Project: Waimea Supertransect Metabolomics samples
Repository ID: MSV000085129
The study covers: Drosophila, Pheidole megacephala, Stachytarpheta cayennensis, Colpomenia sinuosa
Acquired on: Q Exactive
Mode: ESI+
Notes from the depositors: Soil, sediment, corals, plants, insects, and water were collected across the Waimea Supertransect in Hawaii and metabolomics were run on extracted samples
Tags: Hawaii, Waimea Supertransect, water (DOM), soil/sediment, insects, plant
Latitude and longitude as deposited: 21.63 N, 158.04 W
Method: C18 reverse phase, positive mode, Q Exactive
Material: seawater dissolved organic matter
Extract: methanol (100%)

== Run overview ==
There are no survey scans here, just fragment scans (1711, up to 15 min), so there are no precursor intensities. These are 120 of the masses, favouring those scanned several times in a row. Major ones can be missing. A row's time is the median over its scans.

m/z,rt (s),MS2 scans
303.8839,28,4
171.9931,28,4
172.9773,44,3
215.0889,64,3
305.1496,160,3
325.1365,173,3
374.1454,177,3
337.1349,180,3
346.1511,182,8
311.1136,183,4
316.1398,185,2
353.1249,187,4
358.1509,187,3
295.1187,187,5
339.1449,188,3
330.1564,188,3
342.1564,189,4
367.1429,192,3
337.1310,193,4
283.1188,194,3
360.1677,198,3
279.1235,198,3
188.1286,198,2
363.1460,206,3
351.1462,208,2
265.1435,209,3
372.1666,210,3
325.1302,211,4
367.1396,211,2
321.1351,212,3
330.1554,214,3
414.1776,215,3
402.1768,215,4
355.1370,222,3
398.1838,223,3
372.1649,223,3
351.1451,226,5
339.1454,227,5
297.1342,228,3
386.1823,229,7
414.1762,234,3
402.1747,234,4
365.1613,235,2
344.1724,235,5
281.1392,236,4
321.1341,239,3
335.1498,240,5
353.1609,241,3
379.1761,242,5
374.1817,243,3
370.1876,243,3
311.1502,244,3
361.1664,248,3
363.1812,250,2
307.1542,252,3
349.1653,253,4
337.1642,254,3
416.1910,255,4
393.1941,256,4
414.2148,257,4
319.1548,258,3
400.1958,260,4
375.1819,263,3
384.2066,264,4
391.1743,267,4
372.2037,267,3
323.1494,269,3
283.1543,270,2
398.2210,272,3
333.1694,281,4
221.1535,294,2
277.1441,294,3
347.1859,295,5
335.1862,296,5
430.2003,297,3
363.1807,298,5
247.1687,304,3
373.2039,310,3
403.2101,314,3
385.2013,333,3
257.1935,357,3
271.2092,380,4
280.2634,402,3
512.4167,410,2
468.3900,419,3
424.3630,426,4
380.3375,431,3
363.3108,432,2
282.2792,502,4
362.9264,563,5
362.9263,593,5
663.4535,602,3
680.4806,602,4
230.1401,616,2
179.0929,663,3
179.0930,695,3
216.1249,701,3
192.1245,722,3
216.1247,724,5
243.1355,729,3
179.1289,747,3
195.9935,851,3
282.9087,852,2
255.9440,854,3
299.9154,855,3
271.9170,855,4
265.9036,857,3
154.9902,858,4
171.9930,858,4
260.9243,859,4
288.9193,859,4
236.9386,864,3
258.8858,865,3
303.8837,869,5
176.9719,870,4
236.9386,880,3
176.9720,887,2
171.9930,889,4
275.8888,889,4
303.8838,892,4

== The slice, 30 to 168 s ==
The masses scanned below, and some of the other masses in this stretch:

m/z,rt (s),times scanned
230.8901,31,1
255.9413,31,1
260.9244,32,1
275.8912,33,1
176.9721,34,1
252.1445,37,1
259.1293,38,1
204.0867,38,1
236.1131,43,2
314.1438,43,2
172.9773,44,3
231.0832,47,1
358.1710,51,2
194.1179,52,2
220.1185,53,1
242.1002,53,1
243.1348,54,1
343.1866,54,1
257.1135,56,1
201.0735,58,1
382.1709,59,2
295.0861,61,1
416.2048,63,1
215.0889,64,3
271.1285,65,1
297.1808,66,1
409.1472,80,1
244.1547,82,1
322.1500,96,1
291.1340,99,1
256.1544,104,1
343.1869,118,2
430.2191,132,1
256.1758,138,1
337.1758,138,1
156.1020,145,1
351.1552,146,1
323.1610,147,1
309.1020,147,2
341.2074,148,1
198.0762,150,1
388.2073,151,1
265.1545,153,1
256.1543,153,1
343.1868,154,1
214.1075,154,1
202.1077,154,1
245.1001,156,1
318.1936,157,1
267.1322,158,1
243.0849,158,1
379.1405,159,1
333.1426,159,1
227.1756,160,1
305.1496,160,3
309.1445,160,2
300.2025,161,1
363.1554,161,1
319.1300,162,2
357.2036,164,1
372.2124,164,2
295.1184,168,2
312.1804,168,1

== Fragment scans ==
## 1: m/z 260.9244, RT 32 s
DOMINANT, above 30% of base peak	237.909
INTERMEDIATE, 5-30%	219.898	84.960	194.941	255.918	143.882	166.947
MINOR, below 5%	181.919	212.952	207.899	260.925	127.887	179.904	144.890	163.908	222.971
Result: Likely inorganic or metal-containing ion. Estimated probability 0.80.

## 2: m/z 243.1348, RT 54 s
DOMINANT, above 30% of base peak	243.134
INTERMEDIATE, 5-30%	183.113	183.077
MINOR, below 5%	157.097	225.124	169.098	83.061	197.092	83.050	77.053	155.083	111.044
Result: Ion formula probably C11H19N2O4+. Estimated probability 0.61.
Annotated peaks:
- 83.050 = C5H7O+ loss of C6H12N2O3
- 83.061 = C4H7N2+ loss of C7H12O4
- 111.044 = C6H7O2+ loss of C5H12N2O2
- 155.083 = C7H11N2O2+ loss of C4H8O2
- 157.097 = C7H13N2O2+ loss of C4H6O2
- 169.098 = C8H13N2O2+ loss of C3H6O2
- 183.077 = C8H11N2O3+ loss of C3H8O
- 183.113 = C9H15N2O2+ loss of C2H4O2
- 197.092 = C9H13N2O3+ loss of C2H6O
- 225.124 = C11H17N2O3+ loss of H2O
- 243.134 = C11H19N2O4+ precursor

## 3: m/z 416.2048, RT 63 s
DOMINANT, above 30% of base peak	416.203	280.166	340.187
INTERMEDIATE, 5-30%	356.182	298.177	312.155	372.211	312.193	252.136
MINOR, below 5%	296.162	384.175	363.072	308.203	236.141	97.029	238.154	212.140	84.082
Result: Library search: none. No confident formula. Low-mass fragments fit 97.029 C5H5O2+, 84.082 C5H10N+.

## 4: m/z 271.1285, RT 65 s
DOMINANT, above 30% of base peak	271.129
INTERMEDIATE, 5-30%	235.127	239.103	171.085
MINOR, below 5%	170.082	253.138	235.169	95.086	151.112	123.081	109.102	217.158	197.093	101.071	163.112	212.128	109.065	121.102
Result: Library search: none. No confident formula. Precursor loses CH4O to 239.103. Low-mass fragments fit 109.102 C8H13+, 101.071 C4H9N2O+, 95.086 C7H11+.

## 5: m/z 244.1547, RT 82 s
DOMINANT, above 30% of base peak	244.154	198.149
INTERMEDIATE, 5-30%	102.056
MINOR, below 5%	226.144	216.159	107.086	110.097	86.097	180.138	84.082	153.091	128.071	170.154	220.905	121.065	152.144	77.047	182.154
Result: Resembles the [M+H]+ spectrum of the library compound (CC(O)CNC1(C(=O)O)CCCC1, m/z 188.1281); the precursor differs by +C3H4O. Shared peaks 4, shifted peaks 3. Formula C12H21NO4, [M+H]+. The link is tentative.
Annotated peaks:
- 84.082 = C5H10N+ loss of C7H12O4
- 102.056 = C4H8NO2+ loss of C8H14O2
- 128.071 = C6H10NO2+ loss of C6H12O2
- 153.091 = C9H13O2+ loss of C3H9NO2
- 180.138 = C11H18NO+ loss of CH2O2 + H2O
- 198.149 = C11H20NO2+ loss of CH2O2
- 226.144 = C12H20NO3+ loss of H2O
- 244.154 = C12H22NO4+ precursor

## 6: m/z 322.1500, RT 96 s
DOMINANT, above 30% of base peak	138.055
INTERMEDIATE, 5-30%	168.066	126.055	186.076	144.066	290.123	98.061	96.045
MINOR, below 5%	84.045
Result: Ion C13H24NO8+, likely [M+H]+ of C13H23NO8; structure open. Estimated probability 0.99.
Annotated peaks:
- 84.045 = C4H6NO+
- 96.045 = C5H6NO+
- 98.061 = C5H8NO+
- 126.055 = C6H8NO2+ loss of C7H16O6
- 138.055 = C7H8NO2+
- 144.066 = C6H10NO3+ loss of C7H14O5
- 168.066 = C8H10NO3+
- 186.076 = C8H12NO4+ loss of C5H12O4
- 290.123 = C12H20NO7+ loss of CH4O

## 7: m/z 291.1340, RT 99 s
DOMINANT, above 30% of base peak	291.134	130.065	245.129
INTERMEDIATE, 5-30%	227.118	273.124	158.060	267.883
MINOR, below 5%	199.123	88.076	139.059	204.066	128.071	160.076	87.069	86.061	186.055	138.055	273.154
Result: Ion C15H19N2O4+, likely [M+H]+ of C15H18N2O4; structure open. Estimated probability 0.95. Likely class: Carboxylic acids and derivatives.
Annotated peaks:
- 130.065 = C9H8N+ loss of C6H11NO4
- 158.060 = C10H8NO+ loss of C5H11NO3
- 199.123 = C13H15N2+ loss of C2H4O4
- 227.118 = C14H15N2O+ loss of CH2O2 + H2O
- 245.129 = C14H17N2O2+ loss of CH2O2
- 273.124 = C15H17N2O3+ loss of H2O
- 291.134 = C15H19N2O4+ precursor

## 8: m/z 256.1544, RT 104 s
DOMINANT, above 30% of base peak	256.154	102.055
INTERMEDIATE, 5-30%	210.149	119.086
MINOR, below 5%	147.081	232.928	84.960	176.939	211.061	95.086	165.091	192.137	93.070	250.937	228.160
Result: Ion formula C13H22NO4+; adduct and structure open. Estimated probability 1.00.
Annotated peaks:
- 102.055 = C4H8NO2+ loss of C9H14O2
- 119.086 = C9H11+ loss of C4H11NO4
- 147.081 = C10H11O+
- 210.149 = C12H20NO2+ loss of CH2O2
- 256.154 = C13H22NO4+ precursor

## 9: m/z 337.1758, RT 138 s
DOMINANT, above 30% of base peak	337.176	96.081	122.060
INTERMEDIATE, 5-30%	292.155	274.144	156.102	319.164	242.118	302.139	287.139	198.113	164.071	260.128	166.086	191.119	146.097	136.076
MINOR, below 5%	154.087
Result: Ion formula probably C17H25N2O5+. Estimated probability 0.79.
Annotated peaks:
- 96.081 = C6H10N+
- 122.060 = C7H8NO+
- 136.076 = C8H10NO+
- 146.097 = C10H12N+ loss of C7H13NO5
- 154.087 = C8H12NO2+ loss of C9H13NO3
- 156.102 = C8H14NO2+ loss of C9H11NO3
- 164.071 = C9H10NO2+ loss of C8H15NO3
- 166.086 = C9H12NO2+ loss of C8H13NO3
- 191.119 = C11H15N2O+ loss of C6H10O4
- 198.113 = C10H16NO3+ loss of C7H9NO2
- 242.118 = C15H16NO2+
- 260.128 = C15H18NO3+ loss of C2H7NO2
- 274.144 = C16H20NO3+ loss of CH5NO2
- 287.139 = C16H19N2O3+
- 292.155 = C16H22NO4+ loss of CH3NO
- 302.139 = C17H20NO4+ loss of H2O + NH3
- 337.176 = C17H25N2O5+ precursor

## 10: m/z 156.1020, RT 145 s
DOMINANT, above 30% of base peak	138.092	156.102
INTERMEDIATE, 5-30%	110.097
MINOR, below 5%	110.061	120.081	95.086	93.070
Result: Ion C8H14NO2+, likely [M+H]+ of C8H13NO2; structure open. Estimated probability 0.83.
Annotated peaks:
- 110.061 = C6H8NO+ loss of C2H6O
- 110.097 = C7H12N+ loss of CH2O2
- 138.092 = C8H12NO+ loss of H2O
- 156.102 = C8H14NO2+ precursor

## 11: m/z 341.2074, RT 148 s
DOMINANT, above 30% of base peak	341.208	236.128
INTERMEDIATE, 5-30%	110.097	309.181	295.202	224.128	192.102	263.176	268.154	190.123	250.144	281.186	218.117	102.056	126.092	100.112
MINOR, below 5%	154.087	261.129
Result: C17H29N2O5+ fits the precursor's mass; [M+H]+ of C17H28N2O5. Structure not assigned.
Annotated peaks:
- 100.112 = C6H14N+
- 102.056 = C4H8NO2+
- 110.097 = C7H12N+
- 126.092 = C7H12NO+
- 154.087 = C8H12NO2+ loss of C9H17NO3
- 190.123 = C12H16NO+ loss of C5H13NO4
- 192.102 = C11H14NO2+ loss of C6H15NO3
- 224.128 = C12H18NO3+ loss of C5H11NO2
- 236.128 = C13H18NO3+ loss of C4H11NO2
- 250.144 = C14H20NO3+ loss of C3H9NO2
- 263.176 = C15H23N2O2+ loss of C2H6O3
- 268.154 = C14H22NO4+ loss of C3H7NO
- 281.186 = C15H25N2O3+ loss of C2H4O2
- 295.202 = C16H27N2O3+ loss of CH2O2
- 309.181 = C16H25N2O4+ loss of CH4O
- 341.208 = C17H29N2O5+ precursor

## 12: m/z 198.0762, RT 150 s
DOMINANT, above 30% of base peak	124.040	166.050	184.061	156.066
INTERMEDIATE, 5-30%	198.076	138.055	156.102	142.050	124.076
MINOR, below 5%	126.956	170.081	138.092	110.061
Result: Ion formula C9H12NO4+; adduct and structure open. Estimated probability 1.00.
Annotated peaks:
- 124.040 = C6H6NO2+ loss of C3H6O2
- 124.076 = C7H10NO+ loss of C2H2O3
- 138.055 = C7H8NO2+ loss of C2H4O2
- 142.050 = C6H8NO3+ loss of C3H4O
- 156.066 = C7H10NO3+ loss of C2H2O
- 166.050 = C8H8NO3+ loss of CH4O
- 184.061 = C8H10NO4+ loss of CH2
- 198.076 = C9H12NO4+ precursor

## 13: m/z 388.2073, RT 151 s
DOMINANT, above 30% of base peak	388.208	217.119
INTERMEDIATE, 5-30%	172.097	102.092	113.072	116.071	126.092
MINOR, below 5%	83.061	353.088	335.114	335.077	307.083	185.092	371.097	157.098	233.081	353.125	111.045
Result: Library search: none. Candidate ion formulas, none certain: C17H30N3O7+, score 0.09. Low-mass fragments fit 116.071 C5H10NO2+, 113.072 C5H9N2O+, 83.061 C4H7N2+.

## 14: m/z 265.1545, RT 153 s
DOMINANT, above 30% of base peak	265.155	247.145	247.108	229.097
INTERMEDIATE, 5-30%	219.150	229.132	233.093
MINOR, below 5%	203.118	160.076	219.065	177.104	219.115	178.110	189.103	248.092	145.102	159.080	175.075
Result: Ion formula C14H21N2O3+; adduct and structure open. Estimated probability 0.99.
Annotated peaks:
- 203.118 = C12H15N2O+ loss of C2H6O2
- 219.150 = C13H19N2O+ loss of CH2O2
- 247.145 = C14H19N2O2+ loss of H2O
- 265.155 = C14H21N2O3+ precursor

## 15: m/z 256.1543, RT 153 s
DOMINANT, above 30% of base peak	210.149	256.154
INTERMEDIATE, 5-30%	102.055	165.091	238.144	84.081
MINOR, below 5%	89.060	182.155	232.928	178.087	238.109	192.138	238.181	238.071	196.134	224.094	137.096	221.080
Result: Ion formula C13H22NO4+; adduct and structure open. Estimated probability 0.99.
Annotated peaks:
- 84.081 = C5H10N+ loss of C8H12O4
- 89.060 = C4H9O2+ loss of C9H13NO2
- 102.055 = C4H8NO2+ loss of C9H14O2
- 165.091 = C10H13O2+ loss of C3H9NO2
- 210.149 = C12H20NO2+ loss of CH2O2
- 238.144 = C13H20NO3+ loss of H2O
- 256.154 = C13H22NO4+ precursor

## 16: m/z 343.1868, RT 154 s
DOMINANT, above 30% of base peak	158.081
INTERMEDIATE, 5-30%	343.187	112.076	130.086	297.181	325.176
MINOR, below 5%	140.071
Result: Ion formula probably C16H27N2O6+. Another ion of the same compound would help confirm this. Estimated probability 0.58.
Annotated peaks:
- 112.076 = C6H10NO+
- 130.086 = C6H12NO2+
- 158.081 = C7H12NO3+ loss of C9H15NO3
- 297.181 = C15H25N2O4+ loss of CH2O2
- 325.176 = C16H25N2O5+ loss of H2O
- 343.187 = C16H27N2O6+ precursor

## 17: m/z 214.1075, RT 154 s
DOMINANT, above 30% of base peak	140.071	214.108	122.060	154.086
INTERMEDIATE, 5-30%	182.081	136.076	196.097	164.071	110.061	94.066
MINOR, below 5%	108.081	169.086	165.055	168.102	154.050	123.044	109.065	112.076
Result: Ion C10H16NO4+, likely [M+H]+ of C10H15NO4; structure open. Estimated probability 0.89.
Annotated peaks:
- 94.066 = C6H8N+ loss of C4H8O4
- 110.061 = C6H8NO+ loss of C4H8O3
- 122.060 = C7H8NO+ loss of C3H8O3
- 136.076 = C8H10NO+ loss of C2H6O3
- 140.071 = C7H10NO2+ loss of C3H6O2
- 154.086 = C8H12NO2+ loss of C2H4O2
- 164.071 = C9H10NO2+
- 182.081 = C9H12NO3+ loss of CH4O
- 196.097 = C10H14NO3+ loss of H2O
- 214.108 = C10H16NO4+ precursor

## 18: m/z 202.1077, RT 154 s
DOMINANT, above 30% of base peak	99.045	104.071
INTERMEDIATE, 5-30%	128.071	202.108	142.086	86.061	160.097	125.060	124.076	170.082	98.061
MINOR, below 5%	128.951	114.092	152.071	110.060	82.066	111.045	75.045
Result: Ion C9H16NO4+, likely [M+H]+ of C9H15NO4; structure open. Estimated probability 0.96.
Annotated peaks:
- 82.066 = C5H8N+ loss of C4H8O4
- 86.061 = C4H8NO+ loss of C5H8O3
- 98.061 = C5H8NO+ loss of C4H8O3
- 99.045 = C5H7O2+ loss of C4H9NO2
- 104.071 = C4H10NO2+ loss of C5H6O2
- 110.060 = C6H8NO+ loss of C3H8O3
- 114.092 = C6H12NO+ loss of C3H4O3
- 124.076 = C7H10NO+ loss of C2H6O3
- 125.060 = C7H9O2+ loss of C2H7NO2
- 128.071 = C6H10NO2+ loss of C3H6O2
- 142.086 = C7H12NO2+ loss of C2H4O2
- 152.071 = C8H10NO2+
- 160.097 = C7H14NO3+ loss of C2H2O
- 170.082 = C8H12NO3+ loss of CH4O
- 202.108 = C9H16NO4+ precursor
Possible structures for C9H15NO4 [M+H]+ (probability):
- 4-(4-oxopentanoylamino)butanoic acid, CC(=O)CCC(=O)NCCCC(=O)O: 43%
- other: 57%

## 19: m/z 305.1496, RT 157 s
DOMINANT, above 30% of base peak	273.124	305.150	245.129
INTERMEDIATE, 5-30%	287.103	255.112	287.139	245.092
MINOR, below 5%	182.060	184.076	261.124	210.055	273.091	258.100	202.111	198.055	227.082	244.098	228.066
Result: Ion C16H21N2O4+, likely [M+H]+ of C16H20N2O4; structure open. Estimated probability 0.92.
Annotated peaks:
- 245.092 = C13H13N2O3+ loss of C3H8O
- 245.129 = C14H17N2O2+ loss of C2H4O2
- 255.112 = C15H15N2O2+
- 273.124 = C15H17N2O3+ loss of CH4O
- 287.139 = C16H19N2O3+ loss of H2O
- 305.150 = C16H21N2O4+ precursor
Possible structures for C16H20N2O4 [M+H]+ (probability):
- Tomaymycin, CC=C1CC2C(OC)Nc3cc(O)c(OC)cc3C(=O)N2C1: 39%
- other: 61%

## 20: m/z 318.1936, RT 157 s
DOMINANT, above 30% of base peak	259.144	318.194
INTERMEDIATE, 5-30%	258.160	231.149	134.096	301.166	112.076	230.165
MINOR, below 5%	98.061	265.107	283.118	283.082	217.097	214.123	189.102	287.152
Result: Ion C16H24N5O2+, likely [M+H]+ of C16H23N5O2; structure open. Estimated probability 0.94.
Annotated peaks:
- 98.061 = C5H8NO+
- 112.076 = C6H10NO+
- 134.096 = C9H12N+ loss of C7H12N4O2
- 230.165 = C14H20N3+ loss of C2H4N2O2
- 231.149 = C14H19N2O+ loss of C2H5N3O
- 258.160 = C15H20N3O+ loss of CH4N2O
- 259.144 = C15H19N2O2+ loss of CH5N3
- 301.166 = C16H21N4O2+ loss of NH3
- 318.194 = C16H24N5O2+ precursor

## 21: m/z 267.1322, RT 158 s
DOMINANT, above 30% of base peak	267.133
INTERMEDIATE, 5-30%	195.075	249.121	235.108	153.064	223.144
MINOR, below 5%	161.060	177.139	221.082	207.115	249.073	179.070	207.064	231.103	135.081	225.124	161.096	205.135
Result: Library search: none. No confident formula. Precursor loses CH4O to 235.108, C2H2O to 225.124, CO2 to 223.144.

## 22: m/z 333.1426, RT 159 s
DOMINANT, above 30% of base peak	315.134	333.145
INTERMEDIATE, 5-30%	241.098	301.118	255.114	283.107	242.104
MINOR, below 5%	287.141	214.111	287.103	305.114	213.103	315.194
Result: Ion C17H21N2O5+, likely [M+H]+ of C17H20N2O5; structure open. Estimated probability 0.91.
Annotated peaks:
- 241.098 = C14H13N2O2+ loss of C3H8O3
- 242.104 = C11H16NO5+ loss of C6H5N
- 255.114 = C15H15N2O2+ loss of C2H6O3
- 287.141 = C16H19N2O3+ loss of CH2O2
- 315.134 = C17H19N2O4+ loss of H2O
- 333.145 = C17H21N2O5+ precursor

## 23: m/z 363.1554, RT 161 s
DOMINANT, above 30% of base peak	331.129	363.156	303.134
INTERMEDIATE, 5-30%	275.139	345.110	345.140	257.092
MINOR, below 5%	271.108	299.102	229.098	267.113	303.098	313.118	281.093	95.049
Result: Ion C18H23N2O6+, likely [M+H]+ of C18H22N2O6; structure open. Estimated probability 0.96.
Annotated peaks:
- 229.098 = C13H13N2O2+ loss of C5H10O4
- 257.092 = C14H13N2O3+ loss of C4H10O3
- 271.108 = C15H15N2O3+ loss of C3H8O3
- 275.139 = C15H19N2O3+ loss of C3H4O3
- 299.102 = C16H15N2O4+
- 303.134 = C16H19N2O4+ loss of C2H4O2
- 331.129 = C17H19N2O5+ loss of CH4O
- 363.156 = C18H23N2O6+ precursor

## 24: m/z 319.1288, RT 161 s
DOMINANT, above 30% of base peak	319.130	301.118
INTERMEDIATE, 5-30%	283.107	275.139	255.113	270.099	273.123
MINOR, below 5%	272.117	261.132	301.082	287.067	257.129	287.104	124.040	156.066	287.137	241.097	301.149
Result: The ion is best explained as C16H19N2O5+.
Annotated peaks:
- 124.040 = C6H6NO2+ loss of C10H13NO3
- 156.066 = C7H10NO3+ loss of C9H9NO2
- 255.113 = C15H15N2O2+ loss of CH2O2 + H2O
- 257.129 = C15H17N2O2+ loss of CH2O3
- 270.099 = C15H14N2O3+•
- 272.117 = C15H16N2O3+•
- 273.123 = C15H17N2O3+ loss of CH2O2
- 275.139 = C15H19N2O3+ loss of CO2
- 283.107 = C16H15N2O3+ loss of 2 H2O
- 287.104 = C15H15N2O4+ loss of CH4O
- 301.118 = C16H17N2O4+ loss of H2O
- 319.130 = C16H19N2O5+ precursor

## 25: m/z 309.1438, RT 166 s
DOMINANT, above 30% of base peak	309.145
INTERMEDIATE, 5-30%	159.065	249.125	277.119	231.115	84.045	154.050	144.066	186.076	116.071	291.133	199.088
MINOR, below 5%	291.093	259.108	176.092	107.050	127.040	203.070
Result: Ion formula probably C15H21N2O5+. This scan alone may not settle the call. Estimated probability 0.89.
Annotated peaks:
- 84.045 = C4H6NO+
- 107.050 = C7H7O+
- 116.071 = C5H10NO2+ loss of C10H11NO3
- 127.040 = C6H7O3+ loss of C9H14N2O2
- 144.066 = C6H10NO3+ loss of C9H11NO2
- 154.050 = C7H8NO3+ loss of C8H13NO2
- 159.065 = C7H11O4+ loss of C8H10N2O
- 176.092 = C7H14NO4+ loss of C8H7NO
- 186.076 = C8H12NO4+ loss of C7H9NO
- 199.088 = C12H11N2O+
- 203.070 = C12H11O3+ loss of C3H10N2O2
- 231.115 = C13H15N2O2+ loss of C2H6O3
- 249.125 = C13H17N2O3+ loss of C2H4O2
- 259.108 = C14H15N2O3+
- 277.119 = C14H17N2O4+ loss of CH4O
- 309.145 = C15H21N2O5+ precursor

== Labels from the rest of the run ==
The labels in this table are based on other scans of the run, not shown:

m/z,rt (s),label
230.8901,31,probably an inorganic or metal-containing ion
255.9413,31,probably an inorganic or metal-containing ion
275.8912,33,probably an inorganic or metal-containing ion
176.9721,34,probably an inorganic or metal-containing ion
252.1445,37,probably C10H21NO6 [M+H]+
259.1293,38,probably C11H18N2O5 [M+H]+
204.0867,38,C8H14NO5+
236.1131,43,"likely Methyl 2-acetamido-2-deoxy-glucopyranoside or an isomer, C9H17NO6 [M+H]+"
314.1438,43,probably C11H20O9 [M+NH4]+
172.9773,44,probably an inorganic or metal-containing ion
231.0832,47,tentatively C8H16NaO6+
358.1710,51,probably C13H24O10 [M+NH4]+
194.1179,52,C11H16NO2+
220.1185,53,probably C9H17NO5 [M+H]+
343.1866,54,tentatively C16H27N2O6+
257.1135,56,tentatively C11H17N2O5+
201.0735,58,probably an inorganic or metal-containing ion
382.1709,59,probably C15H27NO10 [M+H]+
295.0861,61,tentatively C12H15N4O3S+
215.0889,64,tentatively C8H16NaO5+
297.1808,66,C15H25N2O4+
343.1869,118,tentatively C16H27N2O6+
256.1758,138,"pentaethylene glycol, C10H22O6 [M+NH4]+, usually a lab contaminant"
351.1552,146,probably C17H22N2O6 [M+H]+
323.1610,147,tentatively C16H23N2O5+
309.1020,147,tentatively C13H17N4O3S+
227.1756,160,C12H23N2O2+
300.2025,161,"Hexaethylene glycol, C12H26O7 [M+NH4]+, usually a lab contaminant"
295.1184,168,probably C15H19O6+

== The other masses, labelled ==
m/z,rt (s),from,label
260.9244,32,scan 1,probably an inorganic or metal-containing ion
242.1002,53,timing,probably [M+Na]+ of the molecule that gives 220.1185 (C9H17NO5)
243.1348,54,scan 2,tentatively C11H19N2O4+
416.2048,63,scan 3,not assigned
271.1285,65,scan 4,not assigned
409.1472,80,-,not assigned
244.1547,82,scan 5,probably C12H21NO4 [M+H]+
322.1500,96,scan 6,probably C13H23NO8 [M+H]+
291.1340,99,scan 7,probably C15H18N2O4 [M+H]+
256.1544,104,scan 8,C13H22NO4+
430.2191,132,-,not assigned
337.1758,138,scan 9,tentatively C17H25N2O5+
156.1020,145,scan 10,probably C8H13NO2 [M+H]+
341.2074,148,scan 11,probably C17H28N2O5 [M+H]+
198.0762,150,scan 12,C9H12NO4+
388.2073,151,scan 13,not assigned
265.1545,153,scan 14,C14H21N2O3+
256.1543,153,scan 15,C13H22NO4+
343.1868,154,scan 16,tentatively C16H27N2O6+
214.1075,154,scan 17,probably C10H15NO4 [M+H]+
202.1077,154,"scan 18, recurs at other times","probably C9H15NO4 [M+H]+ (perhaps background, or a peak's tail)"
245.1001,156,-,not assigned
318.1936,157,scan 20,probably C16H23N5O2 [M+H]+
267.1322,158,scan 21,not assigned
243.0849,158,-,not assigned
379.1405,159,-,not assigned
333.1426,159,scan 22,probably C17H20N2O5 [M+H]+
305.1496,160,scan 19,probably C16H20N2O4 [M+H]+
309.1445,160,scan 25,tentatively C15H21N2O5+
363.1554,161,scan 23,probably C18H22N2O6 [M+H]+
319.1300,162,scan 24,C16H19N2O5+
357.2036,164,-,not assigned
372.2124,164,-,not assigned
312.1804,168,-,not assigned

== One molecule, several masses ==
- At 53 s, 2 masses probably come from one molecule, C9H17NO5: 220.1185 [M+H]+ and 242.1002 [M+Na]+.